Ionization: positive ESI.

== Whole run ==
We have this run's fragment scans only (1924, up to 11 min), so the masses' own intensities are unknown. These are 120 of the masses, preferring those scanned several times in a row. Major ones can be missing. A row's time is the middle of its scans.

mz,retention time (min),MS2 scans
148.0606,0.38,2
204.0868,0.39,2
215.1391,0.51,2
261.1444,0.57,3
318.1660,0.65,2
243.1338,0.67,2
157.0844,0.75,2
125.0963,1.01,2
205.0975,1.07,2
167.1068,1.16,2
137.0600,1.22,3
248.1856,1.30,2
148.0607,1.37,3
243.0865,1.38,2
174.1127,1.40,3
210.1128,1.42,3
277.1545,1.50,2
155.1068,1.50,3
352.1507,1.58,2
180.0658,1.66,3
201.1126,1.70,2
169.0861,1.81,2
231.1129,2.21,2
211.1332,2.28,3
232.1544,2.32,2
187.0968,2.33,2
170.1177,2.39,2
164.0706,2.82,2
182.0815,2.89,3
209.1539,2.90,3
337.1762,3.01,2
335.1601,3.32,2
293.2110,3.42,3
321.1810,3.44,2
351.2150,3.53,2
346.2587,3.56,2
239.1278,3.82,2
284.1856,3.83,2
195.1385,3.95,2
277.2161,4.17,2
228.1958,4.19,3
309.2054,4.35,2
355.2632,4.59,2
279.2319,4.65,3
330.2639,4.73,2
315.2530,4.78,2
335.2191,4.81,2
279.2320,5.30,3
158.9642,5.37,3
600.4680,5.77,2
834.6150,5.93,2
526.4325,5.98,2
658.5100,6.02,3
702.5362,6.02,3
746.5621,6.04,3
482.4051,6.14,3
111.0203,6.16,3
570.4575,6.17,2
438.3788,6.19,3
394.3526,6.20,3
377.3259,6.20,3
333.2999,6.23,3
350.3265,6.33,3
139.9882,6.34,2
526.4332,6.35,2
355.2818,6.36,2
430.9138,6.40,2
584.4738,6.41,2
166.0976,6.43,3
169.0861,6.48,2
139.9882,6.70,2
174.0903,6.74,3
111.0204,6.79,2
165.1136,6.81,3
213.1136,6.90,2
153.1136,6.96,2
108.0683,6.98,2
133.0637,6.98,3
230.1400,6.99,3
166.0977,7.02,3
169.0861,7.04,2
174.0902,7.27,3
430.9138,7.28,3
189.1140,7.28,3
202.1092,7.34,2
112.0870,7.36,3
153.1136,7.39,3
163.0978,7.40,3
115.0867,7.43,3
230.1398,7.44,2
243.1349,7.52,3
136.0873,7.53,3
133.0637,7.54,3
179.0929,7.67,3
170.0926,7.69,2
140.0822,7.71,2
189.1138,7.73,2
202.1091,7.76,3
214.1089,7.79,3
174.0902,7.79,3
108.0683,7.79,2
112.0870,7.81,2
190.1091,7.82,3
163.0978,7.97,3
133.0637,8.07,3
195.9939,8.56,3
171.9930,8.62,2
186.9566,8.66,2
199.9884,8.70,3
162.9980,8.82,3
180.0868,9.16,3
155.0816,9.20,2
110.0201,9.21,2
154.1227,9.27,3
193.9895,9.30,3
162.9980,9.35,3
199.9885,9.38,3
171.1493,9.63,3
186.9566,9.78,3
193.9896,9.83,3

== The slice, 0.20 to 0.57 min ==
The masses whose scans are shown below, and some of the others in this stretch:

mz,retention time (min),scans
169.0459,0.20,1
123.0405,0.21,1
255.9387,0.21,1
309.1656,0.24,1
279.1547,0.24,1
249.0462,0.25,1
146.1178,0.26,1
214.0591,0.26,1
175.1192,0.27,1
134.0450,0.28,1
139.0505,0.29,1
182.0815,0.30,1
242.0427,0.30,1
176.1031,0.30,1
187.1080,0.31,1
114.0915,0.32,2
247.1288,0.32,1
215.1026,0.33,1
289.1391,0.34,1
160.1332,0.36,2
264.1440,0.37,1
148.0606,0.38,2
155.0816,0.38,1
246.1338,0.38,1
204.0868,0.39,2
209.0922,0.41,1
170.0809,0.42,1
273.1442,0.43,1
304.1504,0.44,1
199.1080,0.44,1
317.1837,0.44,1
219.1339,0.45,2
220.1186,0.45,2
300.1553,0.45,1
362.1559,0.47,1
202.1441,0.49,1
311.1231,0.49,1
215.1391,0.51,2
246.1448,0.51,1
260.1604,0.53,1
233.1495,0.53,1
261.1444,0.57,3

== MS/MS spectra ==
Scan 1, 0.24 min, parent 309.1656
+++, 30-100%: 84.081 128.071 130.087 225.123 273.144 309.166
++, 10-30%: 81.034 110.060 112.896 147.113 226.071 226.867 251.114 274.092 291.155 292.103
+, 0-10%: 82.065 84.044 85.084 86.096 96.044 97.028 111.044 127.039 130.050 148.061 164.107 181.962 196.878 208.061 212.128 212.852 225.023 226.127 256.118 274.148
C12H24N2O7, [M+H]+: fructosyl-lysine or an isomer (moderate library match). NC(CCCCNCC(=O)C(O)C(O)C(O)CO)C(=O)O. (Carboxylic acids and derivatives).
Annotated peaks:
309.166 = C12H25N2O7+ precursor
291.155 = C12H23N2O6+ (H2O lost)
273.144 = C12H21N2O5+ (2 H2O lost)
256.118 = C12H18NO5+ (2 H2O + NH3 lost)
225.123 = C11H17N2O3+
212.128 = C11H18NO3+
164.107 = C10H14NO+
147.113 = C6H15N2O2+
130.087 = C6H12NO2+
128.071 = C6H10NO2+
111.044 = C6H7O2+
110.060 = C6H8NO+
96.044 = C5H6NO+
86.096 = C5H12N+
84.081 = C5H10N+
82.065 = C5H8N+
81.034 = C5H5O+

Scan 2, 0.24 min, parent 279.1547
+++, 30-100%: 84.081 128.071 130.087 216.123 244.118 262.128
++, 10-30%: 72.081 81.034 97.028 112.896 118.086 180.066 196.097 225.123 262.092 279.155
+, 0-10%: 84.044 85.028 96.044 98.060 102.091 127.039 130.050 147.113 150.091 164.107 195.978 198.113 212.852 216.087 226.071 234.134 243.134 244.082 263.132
C11H23N2O6+; most likely C11H22N2O6 as [M+H]+. No structure assigned.
Annotated peaks:
279.155 = C11H23N2O6+ precursor
262.128 = C11H20NO6+ (NH3 lost)
244.118 = C11H18NO5+ (H2O + NH3 lost)
243.134 = C11H19N2O4+ (2 H2O lost)
234.134 = C10H20NO5+ (CH3NO lost)
225.123 = C11H17N2O3+ (3 H2O lost)
216.123 = C10H18NO4+ (CH5NO2 lost)
216.087 = C9H14NO5+
198.113 = C10H16NO3+
196.097 = C10H14NO3+
180.066 = C9H10NO3+
164.107 = C10H14NO+
150.091 = C9H12NO+
147.113 = C6H15N2O2+
130.087 = C6H12NO2+
130.050 = C5H8NO3+
128.071 = C6H10NO2+
127.039 = C6H7O3+
118.086 = C5H12NO2+
102.091 = C5H12NO+
98.060 = C5H8NO+
97.028 = C5H5O2+
96.044 = C5H6NO+
85.028 = C4H5O2+
84.081 = C5H10N+
84.044 = C4H6NO+
81.034 = C5H5O+
72.081 = C4H10N+

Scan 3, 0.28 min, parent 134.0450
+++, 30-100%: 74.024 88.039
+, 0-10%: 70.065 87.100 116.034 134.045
Aspartic acid, NC(CC(=O)O)C(=O)O; C4H7NO4, [M+H]+. No standard was run. Class: Carboxylic acids and derivatives.
Annotated peaks:
134.045 = C4H8NO4+ precursor
116.034 = C4H6NO3+ (H2O lost)
88.039 = C3H6NO2+ (CH2O2 lost)
74.024 = C2H4NO2+ (C2H4O2 lost)
Ranked candidates for C4H7NO4 [M+H]+:
Aspartic acid, NC(CC(=O)O)C(=O)O, p=96%
not listed, p=4%

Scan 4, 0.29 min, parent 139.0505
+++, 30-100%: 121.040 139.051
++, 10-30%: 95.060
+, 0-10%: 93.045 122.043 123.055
[M+H]+, C6H6N2O2, OC(=O)C=Cc1c[nH]cn1, Urocanic acid [level 2]. Compound class: Organoheterocyclic compounds / Azoles.
Annotated peaks:
139.051 = C6H7N2O2+ precursor
121.040 = C6H5N2O+ (H2O lost)
95.060 = C5H7N2+ (CO2 lost)
93.045 = C5H5N2+ (CH2O2 lost)

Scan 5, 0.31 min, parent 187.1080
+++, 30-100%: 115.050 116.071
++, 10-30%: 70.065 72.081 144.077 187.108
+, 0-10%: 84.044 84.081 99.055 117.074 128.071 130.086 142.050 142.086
C8H15N2O3+; most likely C8H14N2O3 as [M+H]+. No structure assigned. Class: Carboxylic acids and derivatives.
Annotated peaks:
187.108 = C8H15N2O3+ precursor
142.086 = C7H12NO2+ (CH3NO lost)
142.050 = C6H8NO3+ (C2H7N lost)
130.086 = C6H12NO2+ (C2H3NO lost)
128.071 = C6H10NO2+ (C2H5NO lost)
116.071 = C5H10NO2+ (C3H5NO lost)
115.050 = C4H7N2O2+ (C4H8O lost)
99.055 = C4H7N2O+ (C4H8O2 lost)
84.081 = C5H10N+
84.044 = C4H6NO+
72.081 = C4H10N+
70.065 = C4H8N+
Ranked candidates for C8H14N2O3 [M+H]+:
Alanyl-proline, CC(N)C(=O)N1CCCC1C(=O)O, p=47%
1-[2-(methylamino)acetyl]pyrrolidine-2-carboxylic acid, CNCC(=O)N1CCCC1C(=O)O, p=4%
not listed, p=49%

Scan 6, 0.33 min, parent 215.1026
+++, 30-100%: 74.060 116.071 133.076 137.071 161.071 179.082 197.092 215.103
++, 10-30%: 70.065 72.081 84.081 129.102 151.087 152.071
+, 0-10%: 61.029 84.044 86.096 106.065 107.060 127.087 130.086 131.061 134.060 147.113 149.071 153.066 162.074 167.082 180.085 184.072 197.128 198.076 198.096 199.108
C9H15N2O4+; most likely C9H14N2O4 as [M+H]+. No structure assigned.
Annotated peaks:
215.103 = C9H15N2O4+ precursor
198.076 = C9H12NO4+ (NH3 lost)
197.092 = C9H13N2O3+ (H2O lost)
179.082 = C9H11N2O2+ (2 H2O lost)
167.082 = C8H11N2O2+ (CH4O2 lost)
161.071 = C9H9N2O+ (3 H2O lost)
153.066 = C7H9N2O2+ (C2H6O2 lost)
152.071 = C8H10NO2+ (CH5NO2 lost)
151.087 = C8H11N2O+ (CH2O2 + H2O lost)
149.071 = C8H9N2O+
137.071 = C7H9N2O+ (C2H6O3 lost)
134.060 = C8H8NO+
133.076 = C8H9N2+
131.061 = C8H7N2+
130.086 = C6H12NO2+ (C3H3NO2 lost)
129.102 = C6H13N2O+ (C3H2O3 lost)
127.087 = C6H11N2O+ (C3H4O3 lost)
116.071 = C5H10NO2+ (C4H5NO2 lost)
107.060 = C6H7N2+
106.065 = C7H8N+
86.096 = C5H12N+
84.081 = C5H10N+
84.044 = C4H6NO+
74.060 = C3H8NO+
72.081 = C4H10N+
70.065 = C4H8N+
61.029 = C2H5O2+

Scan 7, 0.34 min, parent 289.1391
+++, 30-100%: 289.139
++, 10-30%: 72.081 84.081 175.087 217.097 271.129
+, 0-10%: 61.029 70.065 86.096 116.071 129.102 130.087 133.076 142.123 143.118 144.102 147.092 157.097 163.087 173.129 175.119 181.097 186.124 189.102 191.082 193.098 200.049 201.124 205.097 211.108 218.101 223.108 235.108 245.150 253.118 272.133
C12H21N2O6+; most likely C12H20N2O6 as [M+H]+. No structure assigned. Class: Diazines.
Annotated peaks:
289.139 = C12H21N2O6+ precursor
271.129 = C12H19N2O5+ (H2O lost)
253.118 = C12H17N2O4+ (2 H2O lost)
245.150 = C11H21N2O4+ (CO2 lost)
235.108 = C12H15N2O3+ (3 H2O lost)
223.108 = C11H15N2O3+
217.097 = C12H13N2O2+
211.108 = C10H15N2O3+ (C2H6O3 lost)
205.097 = C11H13N2O2+
201.124 = C9H17N2O3+ (C3H4O3 lost)
193.098 = C10H13N2O2+
191.082 = C10H11N2O2+
189.102 = C11H13N2O+
181.097 = C9H13N2O2+
175.087 = C10H11N2O+
173.129 = C8H17N2O2+
163.087 = C9H11N2O+
157.097 = C7H13N2O2+
147.092 = C9H11N2+
144.102 = C7H14NO2+
143.118 = C7H15N2O+
142.123 = C8H16NO+
133.076 = C8H9N2+
130.087 = C6H12NO2+
129.102 = C6H13N2O+
116.071 = C5H10NO2+
86.096 = C5H12N+
84.081 = C5H10N+
72.081 = C4H10N+
70.065 = C4H8N+
61.029 = C2H5O2+
Ranked candidates for C12H20N2O6 [M+H]+:
4-[6-(2,3,4-trihydroxybutyl)pyrazin-2-yl]butane-1,2,3-triol, OCC(O)C(O)Cc1cncc(CC(O)C(O)CO)n1, p=9%
4-[5-(2,3,4-trihydroxybutyl)pyrazin-2-yl]butane-1,2,3-triol, OCC(O)C(O)Cc1cnc(CC(O)C(O)CO)cn1 (in silico), p=8%
1-[5-(3,4-dihydroxybutyl)pyrazin-2-yl]butane-1,2,3,4-tetrol, OCC(O)CCc1cnc(C(O)C(O)C(O)CO)cn1, p=4%
not listed, p=79%

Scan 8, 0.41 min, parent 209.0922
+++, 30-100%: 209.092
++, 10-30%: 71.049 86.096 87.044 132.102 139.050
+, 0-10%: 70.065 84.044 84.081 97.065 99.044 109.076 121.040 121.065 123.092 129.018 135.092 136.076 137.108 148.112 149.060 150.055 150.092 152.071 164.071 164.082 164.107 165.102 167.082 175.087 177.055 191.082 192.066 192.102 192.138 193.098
C10H13N2O3+; most likely C10H12N2O3 as [M+H]+. No structure assigned.
Annotated peaks:
209.092 = C10H13N2O3+ precursor
192.066 = C10H10NO3+ (NH3 lost)
191.082 = C10H11N2O2+ (H2O lost)
167.082 = C8H11N2O2+ (C2H2O lost)
165.102 = C9H13N2O+ (CO2 lost)
164.071 = C9H10NO2+ (CH3NO lost)
152.071 = C8H10NO2+ (C2H3NO lost)
150.092 = C9H12NO+ (CHNO2 lost)
150.055 = C8H8NO2+ (C2H5NO lost)
149.060 = C9H9O2+ (CH4N2O lost)
139.050 = C6H7N2O2+ (C4H6O lost)
137.108 = C8H13N2+ (C2O3 lost)
136.076 = C8H10NO+ (C2H3NO2 lost)
135.092 = C8H11N2+ (C2H2O3 lost)
123.092 = C7H11N2+ (C3H2O3 lost)
121.065 = C8H9O+ (C2H4N2O2 lost)
121.040 = C6H5N2O+ (C4H8O2 lost)
109.076 = C6H9N2+
99.044 = C5H7O2+
97.065 = C6H9O+
87.044 = C4H7O2+
84.081 = C5H10N+
84.044 = C4H6NO+
71.049 = C4H7O+
70.065 = C4H8N+
Ranked candidates for C10H12N2O3 [M+H]+:
2-(butanoylamino)pyridine-3-carboxylic acid, CCCC(=O)Nc1ncccc1C(=O)O, p=18%
O=C(C=Cc1c[nH]cn1)OCC=CCO (in silico), p=3%
not listed, p=79%

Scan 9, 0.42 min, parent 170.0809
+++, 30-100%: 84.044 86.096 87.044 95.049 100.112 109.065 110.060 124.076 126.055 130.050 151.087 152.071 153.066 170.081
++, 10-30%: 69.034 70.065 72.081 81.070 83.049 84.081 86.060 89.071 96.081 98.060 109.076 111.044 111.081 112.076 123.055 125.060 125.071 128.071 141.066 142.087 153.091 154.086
The ion is C8H12NO3+.
Annotated peaks:
170.081 = C8H12NO3+ precursor
152.071 = C8H10NO2+ (H2O lost)
142.087 = C7H12NO2+ (CO lost)
130.050 = C5H8NO3+ (C3H4 lost)
128.071 = C6H10NO2+ (C2H2O lost)
126.055 = C6H8NO2+ (C2H4O lost)
125.060 = C7H9O2+ (CH3NO lost)
124.076 = C7H10NO+ (CH2O2 lost)
112.076 = C6H10NO+ (C2H2O2 lost)
111.081 = C7H11O+ (CHNO2 lost)
111.044 = C6H7O2+ (C2H5NO lost)
110.060 = C6H8NO+ (C2H4O2 lost)
109.065 = C7H9O+ (CH3NO2 lost)
98.060 = C5H8NO+ (C3H4O2 lost)
96.081 = C6H10N+ (C2H2O3 lost)
95.049 = C6H7O+ (C2H5NO2 lost)
87.044 = C4H7O2+ (C4H5NO lost)
86.096 = C5H12N+ (C3O3 lost)
86.060 = C4H8NO+ (C4H4O2 lost)
84.081 = C5H10N+ (C3H2O3 lost)
84.044 = C4H6NO+ (C4H6O2 lost)
83.049 = C5H7O+ (C3H5NO2 lost)
81.070 = C6H9+ (C2H3NO3 lost)
72.081 = C4H10N+ (C4H2O3 lost)
70.065 = C4H8N+
69.034 = C4H5O+

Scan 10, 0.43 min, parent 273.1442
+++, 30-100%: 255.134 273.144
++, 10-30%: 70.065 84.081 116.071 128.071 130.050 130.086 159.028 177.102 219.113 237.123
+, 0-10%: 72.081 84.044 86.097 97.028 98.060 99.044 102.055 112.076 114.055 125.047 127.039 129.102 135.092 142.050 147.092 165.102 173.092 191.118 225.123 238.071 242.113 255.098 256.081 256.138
C12H21N2O5+; most likely C12H20N2O5 as [M+H]+. No structure assigned. Class: Diazines.
Annotated peaks:
273.144 = C12H21N2O5+ precursor
255.134 = C12H19N2O4+ (H2O lost)
237.123 = C12H17N2O3+ (2 H2O lost)
225.123 = C11H17N2O3+ (CH4O2 lost)
219.113 = C12H15N2O2+ (3 H2O lost)
191.118 = C11H15N2O+
177.102 = C10H13N2O+
173.092 = C7H13N2O3+
165.102 = C9H13N2O+
147.092 = C9H11N2+
142.050 = C6H8NO3+
135.092 = C8H11N2+
130.086 = C6H12NO2+
130.050 = C5H8NO3+
129.102 = C6H13N2O+
128.071 = C6H10NO2+
127.039 = C6H7O3+
125.047 = C6H7NO2+•
116.071 = C5H10NO2+
114.055 = C5H8NO2+
112.076 = C6H10NO+
102.055 = C4H8NO2+
99.044 = C5H7O2+
98.060 = C5H8NO+
97.028 = C5H5O2+
86.097 = C5H12N+
84.081 = C5H10N+
84.044 = C4H6NO+
72.081 = C4H10N+
70.065 = C4H8N+
Ranked candidates for C12H20N2O5 [M+H]+:
4-[5-(3,4-dihydroxybutyl)pyrazin-2-yl]butane-1,2,3-triol, OCC(O)CCc1cnc(CC(O)C(O)CO)cn1, p=6%
1-[6-(4-hydroxybutyl)pyrazin-2-yl]butane-1,2,3,4-tetrol, OCCCCc1cncc(C(O)C(O)C(O)CO)n1, p=5%
not listed, p=89%

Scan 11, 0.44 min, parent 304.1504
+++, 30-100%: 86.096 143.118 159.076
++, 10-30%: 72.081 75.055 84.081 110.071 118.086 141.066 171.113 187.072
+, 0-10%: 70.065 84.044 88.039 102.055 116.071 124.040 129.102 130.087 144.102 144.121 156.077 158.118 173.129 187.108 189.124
C12H22N3O6+; most likely C12H21N3O6 as [M+H]+. No structure assigned.
Annotated peaks:
189.124 = C8H17N2O3+
187.108 = C8H15N2O3+
187.072 = C7H11N2O4+
173.129 = C8H17N2O2+
171.113 = C8H15N2O2+
159.076 = C6H11N2O3+
158.118 = C8H16NO2+
156.077 = C6H10N3O2+
144.102 = C7H14NO2+
143.118 = C7H15N2O+
141.066 = C6H9N2O2+
130.087 = C6H12NO2+
129.102 = C6H13N2O+
124.040 = C6H6NO2+
118.086 = C5H12NO2+
116.071 = C5H10NO2+
110.071 = C5H8N3+
102.055 = C4H8NO2+
88.039 = C3H6NO2+
86.096 = C5H12N+
84.081 = C5H10N+
84.044 = C4H6NO+
75.055 = C2H7N2O+
72.081 = C4H10N+
70.065 = C4H8N+
Ranked candidates for C12H21N3O6 [M+H]+:
Gly-Ile-Asp, CCC(C)C(NC(=O)CN)C(=O)NC(CC(=O)O)C(=O)O, p=9%
Gly-Leu-Asp, CC(C)CC(NC(=O)CN)C(=O)NC(CC(=O)O)C(=O)O, p=4%
not listed, p=87%

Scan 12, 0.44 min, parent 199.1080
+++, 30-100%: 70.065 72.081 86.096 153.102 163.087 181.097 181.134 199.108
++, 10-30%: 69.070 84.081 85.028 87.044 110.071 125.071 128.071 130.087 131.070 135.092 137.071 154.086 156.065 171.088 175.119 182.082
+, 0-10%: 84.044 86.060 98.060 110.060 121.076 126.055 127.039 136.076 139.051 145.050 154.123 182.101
The ion is C9H15N2O3+.
Annotated peaks:
199.108 = C9H15N2O3+ precursor
182.082 = C9H12NO3+ (NH3 lost)
181.097 = C9H13N2O2+ (H2O lost)
163.087 = C9H11N2O+ (2 H2O lost)
154.086 = C8H12NO2+ (CH3NO lost)
153.102 = C8H13N2O+ (CH2O2 lost)
139.051 = C6H7N2O2+ (C3H8O lost)
137.071 = C7H9N2O+ (C2H6O2 lost)
136.076 = C8H10NO+ (CH5NO2 lost)
135.092 = C8H11N2+ (CH2O2 + H2O lost)
131.070 = C6H11O3+ (C3H4N2 lost)
130.087 = C6H12NO2+ (C3H3NO lost)
128.071 = C6H10NO2+ (C3H5NO lost)
127.039 = C6H7O3+ (C3H8N2 lost)
126.055 = C6H8NO2+ (C3H7NO lost)
125.071 = C6H9N2O+ (C3H6O2 lost)
121.076 = C7H9N2+ (C2H6O3 lost)
110.060 = C6H8NO+ (C3H7NO2 lost)
98.060 = C5H8NO+
87.044 = C4H7O2+
86.096 = C5H12N+
86.060 = C4H8NO+
85.028 = C4H5O2+
84.081 = C5H10N+
84.044 = C4H6NO+
72.081 = C4H10N+
70.065 = C4H8N+
69.070 = C5H9+

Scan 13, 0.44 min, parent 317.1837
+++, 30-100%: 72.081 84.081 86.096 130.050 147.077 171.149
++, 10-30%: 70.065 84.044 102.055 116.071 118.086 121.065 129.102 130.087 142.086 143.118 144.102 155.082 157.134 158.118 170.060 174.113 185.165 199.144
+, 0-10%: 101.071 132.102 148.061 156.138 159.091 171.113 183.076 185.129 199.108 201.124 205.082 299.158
C13H25N4O5+; most likely C13H24N4O5 as [M+H]+. No structure assigned.
Annotated peaks:
205.082 = C7H13N2O5+
201.124 = C9H17N2O3+
199.144 = C10H19N2O2+
199.108 = C9H15N2O3+
185.165 = C10H21N2O+
185.129 = C9H17N2O2+
183.076 = C8H11N2O3+
174.113 = C8H16NO3+
171.149 = C9H19N2O+
171.113 = C8H15N2O2+
170.060 = C11H8NO+
159.091 = C10H11N2+
158.118 = C8H16NO2+
157.134 = C8H17N2O+
156.138 = C9H18NO+
155.082 = C7H11N2O2+
148.061 = C5H10NO4+
147.077 = C5H11N2O3+
144.102 = C7H14NO2+
143.118 = C7H15N2O+
142.086 = C7H12NO2+
132.102 = C6H14NO2+
130.087 = C6H12NO2+
130.050 = C5H8NO3+
129.102 = C6H13N2O+
121.065 = C8H9O+
118.086 = C5H12NO2+
116.071 = C5H10NO2+
102.055 = C4H8NO2+
101.071 = C4H9N2O+
86.096 = C5H12N+
84.081 = C5H10N+
84.044 = C4H6NO+
72.081 = C4H10N+
70.065 = C4H8N+

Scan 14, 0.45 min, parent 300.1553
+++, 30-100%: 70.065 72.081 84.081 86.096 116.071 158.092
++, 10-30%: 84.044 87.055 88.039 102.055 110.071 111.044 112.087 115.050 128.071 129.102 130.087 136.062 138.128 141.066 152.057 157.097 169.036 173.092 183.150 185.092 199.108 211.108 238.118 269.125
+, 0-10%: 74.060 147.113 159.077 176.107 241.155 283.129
Ion formula probably C13H22N3O5+. Class: Carboxylic acids and derivatives.
Annotated peaks:
283.129 = C13H19N2O5+ (NH3 lost)
241.155 = C12H21N2O3+ (CHNO2 lost)
238.118 = C11H16N3O3+ (C2H6O2 lost)
211.108 = C10H15N2O3+ (C3H7NO2 lost)
199.108 = C9H15N2O3+
185.092 = C8H13N2O3+
183.150 = C10H19N2O+
176.107 = C11H14NO+
173.092 = C7H13N2O3+
159.077 = C6H11N2O3+
158.092 = C6H12N3O2+
157.097 = C7H13N2O2+
147.113 = C6H15N2O2+
141.066 = C6H9N2O2+
138.128 = C9H16N+
130.087 = C6H12NO2+
129.102 = C6H13N2O+
128.071 = C6H10NO2+
116.071 = C5H10NO2+
115.050 = C4H7N2O2+
112.087 = C5H10N3+
111.044 = C6H7O2+
110.071 = C5H8N3+
102.055 = C4H8NO2+
88.039 = C3H6NO2+
87.055 = C3H7N2O+
86.096 = C5H12N+
84.081 = C5H10N+
84.044 = C4H6NO+
74.060 = C3H8NO+
72.081 = C4H10N+
70.065 = C4H8N+
Ranked candidates for C13H21N3O5 [M+H]+:
Ser-Pro-Pro, NC(CO)C(=O)N1CCCC1C(=O)N1CCCC1C(=O)O, p=7%
Pro-Ser-Pro, O=C(NC(CO)C(=O)N1CCCC1C(=O)O)C1CCCN1, p=6%
not listed, p=87%

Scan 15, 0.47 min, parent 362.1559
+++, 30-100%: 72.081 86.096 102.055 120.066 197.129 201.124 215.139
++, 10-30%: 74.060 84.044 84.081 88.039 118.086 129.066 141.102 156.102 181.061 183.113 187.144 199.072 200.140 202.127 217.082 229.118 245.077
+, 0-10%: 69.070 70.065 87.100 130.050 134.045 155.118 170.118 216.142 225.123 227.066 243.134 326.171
C14H24N3O8+; most likely C14H23N3O8 as [M+H]+. No structure assigned.
Annotated peaks:
245.077 = C9H13N2O6+
243.134 = C11H19N2O4+
229.118 = C10H17N2O4+
227.066 = C9H11N2O5+
225.123 = C11H17N2O3+
217.082 = C8H13N2O5+
215.139 = C10H19N2O3+
201.124 = C9H17N2O3+
200.140 = C9H18N3O2+
199.072 = C8H11N2O4+
197.129 = C10H17N2O2+
187.144 = C9H19N2O2+
183.113 = C9H15N2O2+
181.061 = C8H9N2O3+
170.118 = C9H16NO2+
156.102 = C8H14NO2+
155.118 = C8H15N2O+
141.102 = C7H13N2O+
134.045 = C4H8NO4+
130.050 = C5H8NO3+
129.066 = C5H9N2O2+
120.066 = C4H10NO3+
118.086 = C5H12NO2+
102.055 = C4H8NO2+
88.039 = C3H6NO2+
86.096 = C5H12N+
84.081 = C5H10N+
84.044 = C4H6NO+
74.060 = C3H8NO+
72.081 = C4H10N+
70.065 = C4H8N+
69.070 = C5H9+

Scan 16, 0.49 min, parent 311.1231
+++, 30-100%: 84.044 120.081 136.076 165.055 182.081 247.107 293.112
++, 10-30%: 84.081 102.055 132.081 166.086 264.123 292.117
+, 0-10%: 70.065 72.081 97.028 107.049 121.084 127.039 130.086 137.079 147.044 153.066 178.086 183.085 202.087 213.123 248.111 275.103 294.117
[M+H]+ of C14H18N2O6. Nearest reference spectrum alpha-Glutamyl-Tyrosine, NC(CCC(=O)O)C(=O)NC(Cc1ccc(O)cc1)C(=O)O; the fit is partial, so an isomer is as likely. Belongs to Carboxylic acids and derivatives.
Annotated peaks:
293.112 = C14H17N2O5+ (H2O lost)
247.107 = C13H15N2O3+ (CH2O2 + H2O lost)
213.123 = C10H17N2O3+ (C4H2O3 lost)
202.087 = C12H12NO2+
182.081 = C9H12NO3+
166.086 = C9H12NO2+
165.055 = C9H9O3+
153.066 = C7H9N2O2+
147.044 = C9H7O2+
136.076 = C8H10NO+
120.081 = C8H10N+
107.049 = C7H7O+
102.055 = C4H8NO2+
84.081 = C5H10N+
84.044 = C4H6NO+

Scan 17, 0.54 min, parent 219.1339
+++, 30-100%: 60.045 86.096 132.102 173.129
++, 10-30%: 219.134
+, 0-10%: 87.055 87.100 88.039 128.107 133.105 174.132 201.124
C9H18N2O4, seen as [M+H]+. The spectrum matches Serylleucine, CC(C)CC(NC(=O)C(N)CO)C(=O)O (MSI level 2). The spectrum does not separate it from Ser-Ile (CCC(C)C(NC(=O)C(N)CO)C(=O)O). Belongs to Carboxylic acids and derivatives.
Annotated peaks:
219.134 = C9H19N2O4+ precursor
201.124 = C9H17N2O3+ (H2O lost)
173.129 = C8H17N2O2+ (CH2O2 lost)
132.102 = C6H14NO2+ (C3H5NO2 lost)
128.107 = C7H14NO+ (C2H5NO3 lost)
87.055 = C3H7N2O+
86.096 = C5H12N+
60.045 = C2H6NO+

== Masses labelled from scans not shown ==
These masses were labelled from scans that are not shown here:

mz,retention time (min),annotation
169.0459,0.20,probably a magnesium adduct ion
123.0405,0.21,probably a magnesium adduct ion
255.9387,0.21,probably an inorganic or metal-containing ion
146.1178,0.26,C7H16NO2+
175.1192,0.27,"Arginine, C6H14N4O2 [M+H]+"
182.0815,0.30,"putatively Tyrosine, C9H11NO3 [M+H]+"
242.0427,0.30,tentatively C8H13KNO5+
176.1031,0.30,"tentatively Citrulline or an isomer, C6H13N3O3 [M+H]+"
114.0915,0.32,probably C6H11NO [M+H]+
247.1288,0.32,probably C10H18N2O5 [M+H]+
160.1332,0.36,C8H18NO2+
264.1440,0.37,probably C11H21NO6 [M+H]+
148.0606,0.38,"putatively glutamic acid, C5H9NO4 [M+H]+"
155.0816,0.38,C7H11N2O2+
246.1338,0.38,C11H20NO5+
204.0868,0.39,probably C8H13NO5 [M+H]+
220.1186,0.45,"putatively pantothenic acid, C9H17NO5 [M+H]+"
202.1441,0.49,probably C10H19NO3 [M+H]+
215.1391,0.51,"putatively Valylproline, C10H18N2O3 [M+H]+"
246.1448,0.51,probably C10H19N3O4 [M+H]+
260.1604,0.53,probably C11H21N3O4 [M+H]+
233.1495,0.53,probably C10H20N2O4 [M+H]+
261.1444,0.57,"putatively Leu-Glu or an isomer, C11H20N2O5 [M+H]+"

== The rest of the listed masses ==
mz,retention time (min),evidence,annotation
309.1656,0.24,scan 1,"tentatively fructosyl-lysine or an isomer, C12H24N2O7 [M+H]+"
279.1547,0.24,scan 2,probably C11H22N2O6 [M+H]+
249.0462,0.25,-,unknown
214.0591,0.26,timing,probably [M+K]+ of the molecule that gives 176.1031 (tentatively Citrulline or an isomer)
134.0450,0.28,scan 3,"Aspartic acid, C4H7NO4 [M+H]+"
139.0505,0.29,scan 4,"putatively Urocanic acid, C6H6N2O2 [M+H]+"
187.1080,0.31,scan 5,probably C8H14N2O3 [M+H]+
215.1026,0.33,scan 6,probably C9H14N2O4 [M+H]+
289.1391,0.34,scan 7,probably C12H20N2O6 [M+H]+
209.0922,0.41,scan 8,probably C10H12N2O3 [M+H]+
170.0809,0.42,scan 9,C8H12NO3+
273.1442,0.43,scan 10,probably C12H20N2O5 [M+H]+
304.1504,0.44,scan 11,probably C12H21N3O6 [M+H]+
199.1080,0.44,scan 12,C9H15N2O3+
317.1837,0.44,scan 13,probably C13H24N4O5 [M+H]+
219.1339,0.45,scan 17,"putatively Serylleucine or an isomer, C9H18N2O4 [M+H]+"
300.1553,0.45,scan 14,tentatively C13H22N3O5+
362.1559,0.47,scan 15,probably C14H23N3O8 [M+H]+
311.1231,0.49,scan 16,"tentatively alpha-Glutamyl-Tyrosine or an isomer, C14H18N2O6 [M+H]+"

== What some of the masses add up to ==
- At 0.30 min, 2 masses probably come from one molecule, tentatively Citrulline or an isomer (C6H13N3O3): 176.1031 [M+H]+ and 214.0591 [M+K]+.